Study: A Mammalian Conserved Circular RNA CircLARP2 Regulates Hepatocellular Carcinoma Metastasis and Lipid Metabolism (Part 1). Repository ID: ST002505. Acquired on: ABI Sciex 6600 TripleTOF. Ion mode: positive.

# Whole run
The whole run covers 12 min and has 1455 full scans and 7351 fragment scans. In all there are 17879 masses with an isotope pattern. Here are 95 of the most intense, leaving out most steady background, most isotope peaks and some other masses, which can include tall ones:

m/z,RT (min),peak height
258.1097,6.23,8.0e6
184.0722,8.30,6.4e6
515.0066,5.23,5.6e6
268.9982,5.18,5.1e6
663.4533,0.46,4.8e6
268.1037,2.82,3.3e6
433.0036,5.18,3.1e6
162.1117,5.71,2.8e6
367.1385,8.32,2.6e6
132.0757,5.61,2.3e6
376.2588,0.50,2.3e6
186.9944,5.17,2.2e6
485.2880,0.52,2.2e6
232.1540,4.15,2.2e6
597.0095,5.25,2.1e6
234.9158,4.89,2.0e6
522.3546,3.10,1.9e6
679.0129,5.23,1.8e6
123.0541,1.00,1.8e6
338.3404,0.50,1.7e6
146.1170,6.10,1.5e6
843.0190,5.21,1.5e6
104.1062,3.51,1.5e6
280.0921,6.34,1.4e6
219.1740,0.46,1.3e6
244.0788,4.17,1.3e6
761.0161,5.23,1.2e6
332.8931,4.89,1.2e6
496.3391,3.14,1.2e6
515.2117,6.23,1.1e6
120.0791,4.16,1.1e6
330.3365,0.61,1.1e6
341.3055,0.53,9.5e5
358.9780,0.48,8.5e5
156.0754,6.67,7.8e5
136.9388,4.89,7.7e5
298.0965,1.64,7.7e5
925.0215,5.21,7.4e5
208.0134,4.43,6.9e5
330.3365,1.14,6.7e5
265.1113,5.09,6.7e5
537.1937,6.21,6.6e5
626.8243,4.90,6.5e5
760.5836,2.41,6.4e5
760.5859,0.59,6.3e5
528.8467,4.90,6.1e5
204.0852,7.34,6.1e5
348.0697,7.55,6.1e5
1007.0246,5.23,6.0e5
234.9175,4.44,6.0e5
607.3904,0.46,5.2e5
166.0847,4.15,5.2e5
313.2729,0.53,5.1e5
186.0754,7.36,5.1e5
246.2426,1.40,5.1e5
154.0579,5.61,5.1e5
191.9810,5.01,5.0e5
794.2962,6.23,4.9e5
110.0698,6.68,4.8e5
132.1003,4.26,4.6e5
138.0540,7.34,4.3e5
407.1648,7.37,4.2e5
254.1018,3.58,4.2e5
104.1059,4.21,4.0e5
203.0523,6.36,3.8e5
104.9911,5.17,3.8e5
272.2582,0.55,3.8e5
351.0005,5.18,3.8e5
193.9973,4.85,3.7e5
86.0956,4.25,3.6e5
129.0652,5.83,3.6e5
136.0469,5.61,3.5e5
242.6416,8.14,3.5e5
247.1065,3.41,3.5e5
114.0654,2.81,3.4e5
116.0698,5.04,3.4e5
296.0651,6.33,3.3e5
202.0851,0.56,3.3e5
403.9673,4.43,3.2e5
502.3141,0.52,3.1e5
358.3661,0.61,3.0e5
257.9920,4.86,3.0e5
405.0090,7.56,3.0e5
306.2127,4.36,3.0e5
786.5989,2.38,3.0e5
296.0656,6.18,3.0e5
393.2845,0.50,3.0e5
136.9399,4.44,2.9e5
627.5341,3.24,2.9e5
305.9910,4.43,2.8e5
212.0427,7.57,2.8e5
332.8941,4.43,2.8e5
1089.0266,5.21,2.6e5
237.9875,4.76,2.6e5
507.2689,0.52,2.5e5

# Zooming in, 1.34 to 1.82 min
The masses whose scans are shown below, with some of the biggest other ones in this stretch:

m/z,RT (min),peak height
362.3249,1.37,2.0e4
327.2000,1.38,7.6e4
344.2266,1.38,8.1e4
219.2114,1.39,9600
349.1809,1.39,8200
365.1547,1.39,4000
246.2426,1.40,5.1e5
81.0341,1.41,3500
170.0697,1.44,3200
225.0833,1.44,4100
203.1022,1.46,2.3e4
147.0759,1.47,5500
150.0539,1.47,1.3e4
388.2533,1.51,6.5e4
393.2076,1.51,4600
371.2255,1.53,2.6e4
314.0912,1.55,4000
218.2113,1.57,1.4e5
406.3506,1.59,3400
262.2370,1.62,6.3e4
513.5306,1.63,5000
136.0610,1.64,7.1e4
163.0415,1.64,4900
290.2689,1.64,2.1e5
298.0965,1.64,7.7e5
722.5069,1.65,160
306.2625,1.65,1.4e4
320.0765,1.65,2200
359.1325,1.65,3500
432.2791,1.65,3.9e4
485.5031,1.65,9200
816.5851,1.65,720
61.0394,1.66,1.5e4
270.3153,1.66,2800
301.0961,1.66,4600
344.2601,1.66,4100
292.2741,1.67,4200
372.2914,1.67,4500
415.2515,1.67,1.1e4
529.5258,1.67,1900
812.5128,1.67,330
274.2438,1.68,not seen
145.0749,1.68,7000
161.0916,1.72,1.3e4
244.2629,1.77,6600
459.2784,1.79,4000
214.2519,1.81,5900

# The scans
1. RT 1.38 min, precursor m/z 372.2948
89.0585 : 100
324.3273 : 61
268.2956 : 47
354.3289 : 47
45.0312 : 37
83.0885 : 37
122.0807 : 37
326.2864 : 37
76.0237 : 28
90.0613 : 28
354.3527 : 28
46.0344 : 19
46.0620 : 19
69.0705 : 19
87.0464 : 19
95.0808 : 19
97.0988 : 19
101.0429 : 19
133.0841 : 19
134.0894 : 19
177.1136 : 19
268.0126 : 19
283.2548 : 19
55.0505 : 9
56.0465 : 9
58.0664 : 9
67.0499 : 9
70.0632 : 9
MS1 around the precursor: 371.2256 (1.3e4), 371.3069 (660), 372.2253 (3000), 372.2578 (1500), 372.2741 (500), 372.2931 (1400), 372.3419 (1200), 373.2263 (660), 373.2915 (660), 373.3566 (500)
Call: Low-mass fragments fit 122.0807 C4H12NO3+, 89.0585 C4H9O2+, 69.0705 C5H9+, 58.0664 C3H8N+. Often a marker: 89.0585 (polyethylene glycol unit); isomers are possible. The spectrum may be mixed.

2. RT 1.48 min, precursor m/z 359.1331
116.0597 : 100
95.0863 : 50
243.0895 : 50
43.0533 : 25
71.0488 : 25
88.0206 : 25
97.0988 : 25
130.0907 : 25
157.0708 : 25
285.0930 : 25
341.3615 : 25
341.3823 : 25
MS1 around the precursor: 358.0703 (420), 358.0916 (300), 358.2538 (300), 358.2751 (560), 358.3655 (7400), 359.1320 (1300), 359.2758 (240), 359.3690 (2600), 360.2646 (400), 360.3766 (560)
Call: Low-mass fragments fit 95.0863 C7H11+, 43.0533 C3H7+. The spectrum may be mixed.

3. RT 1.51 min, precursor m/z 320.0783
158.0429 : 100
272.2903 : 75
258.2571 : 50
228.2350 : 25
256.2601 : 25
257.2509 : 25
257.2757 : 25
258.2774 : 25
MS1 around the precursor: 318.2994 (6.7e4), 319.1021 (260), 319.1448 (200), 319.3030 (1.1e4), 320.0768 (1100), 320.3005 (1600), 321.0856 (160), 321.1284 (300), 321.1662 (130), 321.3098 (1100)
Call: The ion is C11H15N5NaO3S+. Another ion of the same compound would help confirm this. The spectrum may be mixed.

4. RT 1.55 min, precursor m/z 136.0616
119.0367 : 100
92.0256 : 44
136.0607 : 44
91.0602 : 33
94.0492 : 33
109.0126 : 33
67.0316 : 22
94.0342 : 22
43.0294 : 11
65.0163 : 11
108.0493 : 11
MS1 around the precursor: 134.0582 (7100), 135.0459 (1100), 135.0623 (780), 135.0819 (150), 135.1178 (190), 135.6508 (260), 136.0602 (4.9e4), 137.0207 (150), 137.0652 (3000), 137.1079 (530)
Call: The ion is C5H6N5+.

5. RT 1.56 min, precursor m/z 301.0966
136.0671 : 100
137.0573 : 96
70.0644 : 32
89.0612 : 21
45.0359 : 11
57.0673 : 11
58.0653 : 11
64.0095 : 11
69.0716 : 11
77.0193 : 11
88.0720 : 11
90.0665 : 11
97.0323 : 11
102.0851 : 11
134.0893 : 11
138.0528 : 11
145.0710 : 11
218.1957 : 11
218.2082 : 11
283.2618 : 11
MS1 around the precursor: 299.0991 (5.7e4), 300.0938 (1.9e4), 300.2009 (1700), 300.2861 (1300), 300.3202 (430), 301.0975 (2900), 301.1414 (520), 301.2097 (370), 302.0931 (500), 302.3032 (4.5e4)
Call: Low-mass fragments fit 70.0644 C4H8N+, 58.0653 C3H8N+. Often a marker: 70.0644 (proline immonium); isomers are possible. The spectrum may be mixed.

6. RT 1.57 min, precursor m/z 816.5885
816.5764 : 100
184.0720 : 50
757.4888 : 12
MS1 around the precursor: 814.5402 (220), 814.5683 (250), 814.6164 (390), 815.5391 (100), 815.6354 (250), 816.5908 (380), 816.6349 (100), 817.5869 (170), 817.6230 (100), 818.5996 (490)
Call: Tentative composition C46H84NNaO7P+. Another ion of the same compound would help confirm this.

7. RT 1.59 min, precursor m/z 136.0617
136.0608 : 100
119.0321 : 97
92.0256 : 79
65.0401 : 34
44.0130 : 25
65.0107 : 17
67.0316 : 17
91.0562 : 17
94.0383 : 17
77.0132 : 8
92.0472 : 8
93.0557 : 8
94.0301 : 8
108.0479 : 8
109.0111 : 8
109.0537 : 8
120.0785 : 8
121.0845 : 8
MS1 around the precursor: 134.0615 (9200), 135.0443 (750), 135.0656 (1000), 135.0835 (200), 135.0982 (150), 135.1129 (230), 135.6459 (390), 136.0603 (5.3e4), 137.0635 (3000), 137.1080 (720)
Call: The ion is C5H6N5+.

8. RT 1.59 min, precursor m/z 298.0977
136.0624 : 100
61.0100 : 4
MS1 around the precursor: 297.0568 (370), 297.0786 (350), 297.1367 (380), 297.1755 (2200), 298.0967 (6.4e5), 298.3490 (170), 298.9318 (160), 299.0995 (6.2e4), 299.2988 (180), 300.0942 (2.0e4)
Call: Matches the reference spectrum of 5'-methylthioadenosine. Formula C11H15N5O3S, ion [M+H]+, structure CSCC1OC(n2cnc3c(N)ncnc32)C(O)C1O. Regioisomers cannot be ruled out by MS2. Belongs to Nucleosides, nucleotides, and analogues / 5-deoxyribonucleosides.
Peak assignments:
- m/z 136.0624 C5H6N5+ protonated adenine
- m/z 61.0100 C2H5S+

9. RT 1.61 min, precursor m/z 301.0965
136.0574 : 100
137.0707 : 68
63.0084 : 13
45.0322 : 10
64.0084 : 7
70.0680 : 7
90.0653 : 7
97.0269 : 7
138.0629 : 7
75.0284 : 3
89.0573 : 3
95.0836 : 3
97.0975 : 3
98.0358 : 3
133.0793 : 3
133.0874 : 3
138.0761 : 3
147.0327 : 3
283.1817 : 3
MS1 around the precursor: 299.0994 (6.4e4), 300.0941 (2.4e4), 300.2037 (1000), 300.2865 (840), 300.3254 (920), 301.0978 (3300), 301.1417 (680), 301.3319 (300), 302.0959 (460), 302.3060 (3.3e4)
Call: Low-mass fragments fit 45.0322 C2H5O+. Candidate ion formulas, none certain: C11H17N4O4S+, score 0.08. The spectrum may be mixed.

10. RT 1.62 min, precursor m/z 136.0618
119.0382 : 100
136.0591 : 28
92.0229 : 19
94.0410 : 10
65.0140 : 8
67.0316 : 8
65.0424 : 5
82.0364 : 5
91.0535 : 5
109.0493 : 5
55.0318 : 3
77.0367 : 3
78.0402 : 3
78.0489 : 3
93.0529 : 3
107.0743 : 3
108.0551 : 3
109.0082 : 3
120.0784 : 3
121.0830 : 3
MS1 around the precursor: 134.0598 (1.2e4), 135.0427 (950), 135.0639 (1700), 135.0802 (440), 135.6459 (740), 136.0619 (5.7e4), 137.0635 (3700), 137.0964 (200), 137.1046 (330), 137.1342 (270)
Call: Elutes with scan 8, which has this ion among its fragments, so it may be a piece broken off in the ion source. Without that clue: The ion is C5H6N5+. A better scan would help confirm this.

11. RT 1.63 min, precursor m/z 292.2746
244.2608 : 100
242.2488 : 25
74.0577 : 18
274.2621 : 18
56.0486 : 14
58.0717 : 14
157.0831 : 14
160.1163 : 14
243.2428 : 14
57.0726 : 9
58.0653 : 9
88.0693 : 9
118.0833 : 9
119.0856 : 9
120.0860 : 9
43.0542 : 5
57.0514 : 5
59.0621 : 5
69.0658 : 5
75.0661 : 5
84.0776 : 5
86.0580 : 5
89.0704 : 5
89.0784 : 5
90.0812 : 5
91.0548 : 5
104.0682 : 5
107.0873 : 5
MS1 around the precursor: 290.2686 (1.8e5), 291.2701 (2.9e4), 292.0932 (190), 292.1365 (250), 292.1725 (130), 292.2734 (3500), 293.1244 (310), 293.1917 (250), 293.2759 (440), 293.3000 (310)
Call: Tentative composition C16H36NO3+. The selected precursor is its M+2 isotope peak.

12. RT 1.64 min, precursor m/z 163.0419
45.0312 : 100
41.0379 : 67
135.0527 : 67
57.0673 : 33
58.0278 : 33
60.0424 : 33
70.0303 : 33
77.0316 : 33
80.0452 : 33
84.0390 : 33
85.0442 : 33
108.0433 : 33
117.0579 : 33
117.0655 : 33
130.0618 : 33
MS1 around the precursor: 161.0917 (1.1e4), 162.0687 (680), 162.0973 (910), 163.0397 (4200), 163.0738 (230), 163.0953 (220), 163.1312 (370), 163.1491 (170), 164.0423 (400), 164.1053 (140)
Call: The ion is C6H11O3S+. Another ion of the same compound would help confirm this. Much of the strong signal is not assigned to this ion.

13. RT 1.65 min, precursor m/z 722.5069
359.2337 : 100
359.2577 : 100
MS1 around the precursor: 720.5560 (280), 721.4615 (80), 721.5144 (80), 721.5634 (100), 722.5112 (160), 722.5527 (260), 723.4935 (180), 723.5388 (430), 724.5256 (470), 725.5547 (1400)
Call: The ion is C41H73NO7P+. Likely class: Glycerophospholipids. A better scan would help confirm this. The spectrum may be mixed.
Peak assignments:
- m/z 359.2577 C23H35O3+

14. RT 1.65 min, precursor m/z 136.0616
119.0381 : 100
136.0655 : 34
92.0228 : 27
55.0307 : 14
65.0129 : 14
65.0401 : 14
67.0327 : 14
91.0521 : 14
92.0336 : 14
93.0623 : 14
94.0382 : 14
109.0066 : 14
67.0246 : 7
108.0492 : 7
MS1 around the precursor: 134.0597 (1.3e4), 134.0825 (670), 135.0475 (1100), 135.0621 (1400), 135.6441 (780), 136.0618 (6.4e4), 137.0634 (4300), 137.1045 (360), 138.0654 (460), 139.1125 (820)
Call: Comes out with scan 8, which has this ion among its fragments, so it may be a piece broken off in the ion source. Without that clue: The ion is C5H6N5+. A better scan would help confirm this.

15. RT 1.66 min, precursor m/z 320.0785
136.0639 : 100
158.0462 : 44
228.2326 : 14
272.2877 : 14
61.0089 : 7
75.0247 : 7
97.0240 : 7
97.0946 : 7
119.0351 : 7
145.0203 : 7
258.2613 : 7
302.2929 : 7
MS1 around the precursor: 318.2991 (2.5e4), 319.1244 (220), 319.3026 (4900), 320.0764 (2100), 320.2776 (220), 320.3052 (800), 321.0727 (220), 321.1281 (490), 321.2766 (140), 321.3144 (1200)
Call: Appears at about the same time as scan 8, and the two masses fit one molecule, C11H15N5O3S, as [M+H]+ there and [M+Na]+ here. [M+Na]+ of C11H15N5O3S; best candidate, uncertain: 5'-methylthioadenosine, CSCC1OC(n2cnc3c(N)ncnc32)C(O)C1O.
Possible structures for C11H15N5O3S [M+Na]+ (probability):
- 5'-methylthioadenosine, CSCC1OC(n2cnc3c(N)ncnc32)C(O)C1O: 0.67
- something else: 0.33
Peak assignments:
- m/z 119.0351 C5H3N4+
- m/z 75.0247 C3H7S+

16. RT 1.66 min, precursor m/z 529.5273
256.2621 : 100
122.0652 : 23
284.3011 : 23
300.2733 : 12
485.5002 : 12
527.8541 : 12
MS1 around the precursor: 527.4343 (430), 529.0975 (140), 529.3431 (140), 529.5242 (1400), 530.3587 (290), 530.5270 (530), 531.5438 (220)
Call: Candidate ion formulas, none certain: C32H69N2O3+, score 0.08.

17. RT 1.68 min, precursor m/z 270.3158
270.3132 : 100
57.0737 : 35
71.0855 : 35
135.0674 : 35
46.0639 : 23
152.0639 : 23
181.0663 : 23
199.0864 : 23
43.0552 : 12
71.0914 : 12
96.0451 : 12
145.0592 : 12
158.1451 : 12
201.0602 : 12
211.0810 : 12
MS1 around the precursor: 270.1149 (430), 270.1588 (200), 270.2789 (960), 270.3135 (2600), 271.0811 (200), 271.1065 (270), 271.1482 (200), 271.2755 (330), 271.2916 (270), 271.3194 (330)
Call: The ion is C18H40N+. A better scan would help confirm this. Much of the strong signal is not assigned to this ion.

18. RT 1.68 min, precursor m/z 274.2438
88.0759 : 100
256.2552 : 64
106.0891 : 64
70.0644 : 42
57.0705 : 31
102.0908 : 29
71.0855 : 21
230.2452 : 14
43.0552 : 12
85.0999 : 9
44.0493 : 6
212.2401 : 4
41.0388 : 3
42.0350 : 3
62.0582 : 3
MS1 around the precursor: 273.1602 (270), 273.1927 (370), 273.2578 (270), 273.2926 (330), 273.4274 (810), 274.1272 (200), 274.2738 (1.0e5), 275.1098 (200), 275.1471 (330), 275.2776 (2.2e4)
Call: Low-mass fragments fit 71.0855 C5H11+, 70.0644 C4H8N+, 57.0705 C4H9+, 44.0493 C2H6N+, 43.0552 C3H7+. Often a marker: 70.0644 (proline immonium); isomers are possible.

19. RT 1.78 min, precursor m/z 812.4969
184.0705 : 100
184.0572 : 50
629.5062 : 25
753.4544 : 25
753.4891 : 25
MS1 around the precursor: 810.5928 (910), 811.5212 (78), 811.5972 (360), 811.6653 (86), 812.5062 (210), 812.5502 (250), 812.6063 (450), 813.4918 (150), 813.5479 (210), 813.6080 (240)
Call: Tentative composition C45H76KNO7P+. Another ion of the same compound would help confirm this.

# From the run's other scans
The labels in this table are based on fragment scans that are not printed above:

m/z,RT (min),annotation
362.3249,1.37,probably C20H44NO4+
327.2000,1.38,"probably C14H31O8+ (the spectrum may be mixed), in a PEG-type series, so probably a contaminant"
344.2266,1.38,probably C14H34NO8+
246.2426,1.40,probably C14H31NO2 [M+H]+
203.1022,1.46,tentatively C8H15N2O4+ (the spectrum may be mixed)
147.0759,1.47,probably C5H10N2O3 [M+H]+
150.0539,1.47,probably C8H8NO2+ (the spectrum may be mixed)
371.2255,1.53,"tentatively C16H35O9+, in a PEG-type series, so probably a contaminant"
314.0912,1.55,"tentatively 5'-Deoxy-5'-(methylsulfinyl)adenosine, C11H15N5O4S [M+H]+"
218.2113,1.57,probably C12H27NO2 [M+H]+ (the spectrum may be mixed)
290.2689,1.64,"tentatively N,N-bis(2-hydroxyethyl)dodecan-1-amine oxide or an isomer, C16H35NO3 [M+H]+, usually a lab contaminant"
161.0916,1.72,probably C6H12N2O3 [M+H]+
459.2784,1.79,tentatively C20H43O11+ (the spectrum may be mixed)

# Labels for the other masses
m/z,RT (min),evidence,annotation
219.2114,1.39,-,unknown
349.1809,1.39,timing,probably [M+Na]+ of the molecule that gives 344.2266 (C14H30O8)
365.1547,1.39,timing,probably [M+K]+ of the molecule that gives 344.2266 (C14H30O8)
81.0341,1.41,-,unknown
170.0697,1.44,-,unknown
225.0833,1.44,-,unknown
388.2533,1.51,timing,"probably [M+NH4]+ of the molecule that gives 371.2255 (tentatively C16H34O9), in a PEG-type series, so probably a contaminant"
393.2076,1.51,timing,"probably [M+Na]+ of the molecule that gives 371.2255 (tentatively C16H34O9), in a PEG-type series, so probably a contaminant"
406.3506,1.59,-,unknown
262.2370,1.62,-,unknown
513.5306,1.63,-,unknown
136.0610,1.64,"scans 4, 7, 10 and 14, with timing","C5H6N5+, probably an in-source fragment of the molecule that gives 298.0965 (putatively 5'-methylthioadenosine)"
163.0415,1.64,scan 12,probably C6H11O3S+ (the spectrum may be mixed)
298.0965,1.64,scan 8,"putatively 5'-methylthioadenosine, C11H15N5O3S [M+H]+"
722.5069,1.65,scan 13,probably C41H73NO7P+ (the spectrum may be mixed)
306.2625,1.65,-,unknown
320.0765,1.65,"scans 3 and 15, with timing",probably [M+Na]+ of the molecule that gives 298.0965 (putatively 5'-methylthioadenosine)
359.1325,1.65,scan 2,unknown
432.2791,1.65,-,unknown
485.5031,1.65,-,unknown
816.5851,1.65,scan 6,tentatively C46H84NNaO7P+
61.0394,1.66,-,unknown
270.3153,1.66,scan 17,probably C18H40N+ (the spectrum may be mixed)
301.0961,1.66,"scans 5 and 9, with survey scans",probably an isotope peak of 298.0965
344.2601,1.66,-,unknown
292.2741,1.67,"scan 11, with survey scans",probably an isotope peak of 290.2689
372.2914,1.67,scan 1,unknown
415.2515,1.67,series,"probably a PEG-type polymer or detergent, in a series with steps of C2H4O"
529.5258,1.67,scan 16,unknown
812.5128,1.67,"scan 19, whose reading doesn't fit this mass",unknown
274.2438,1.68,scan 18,unknown
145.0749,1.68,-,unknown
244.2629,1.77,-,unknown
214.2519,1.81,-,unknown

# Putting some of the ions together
- At 1.38 min, 3 masses probably come from one molecule, C14H30O8: 344.2266 [M+NH4]+, 349.1809 [M+Na]+ and 365.1547 [M+K]+.
- At 1.53 min, 3 masses probably come from one molecule, C16H34O9, in a PEG-type series, so probably a contaminant: 371.2255 [M+H]+, 393.2076 [M+Na]+ and 388.2533 [M+NH4]+.
- At 1.64 min, 3 masses probably come from one molecule, putatively 5'-methylthioadenosine (C11H15N5O3S): 298.0965 [M+H]+, 320.0765 [M+Na]+ and 136.0610 fragment.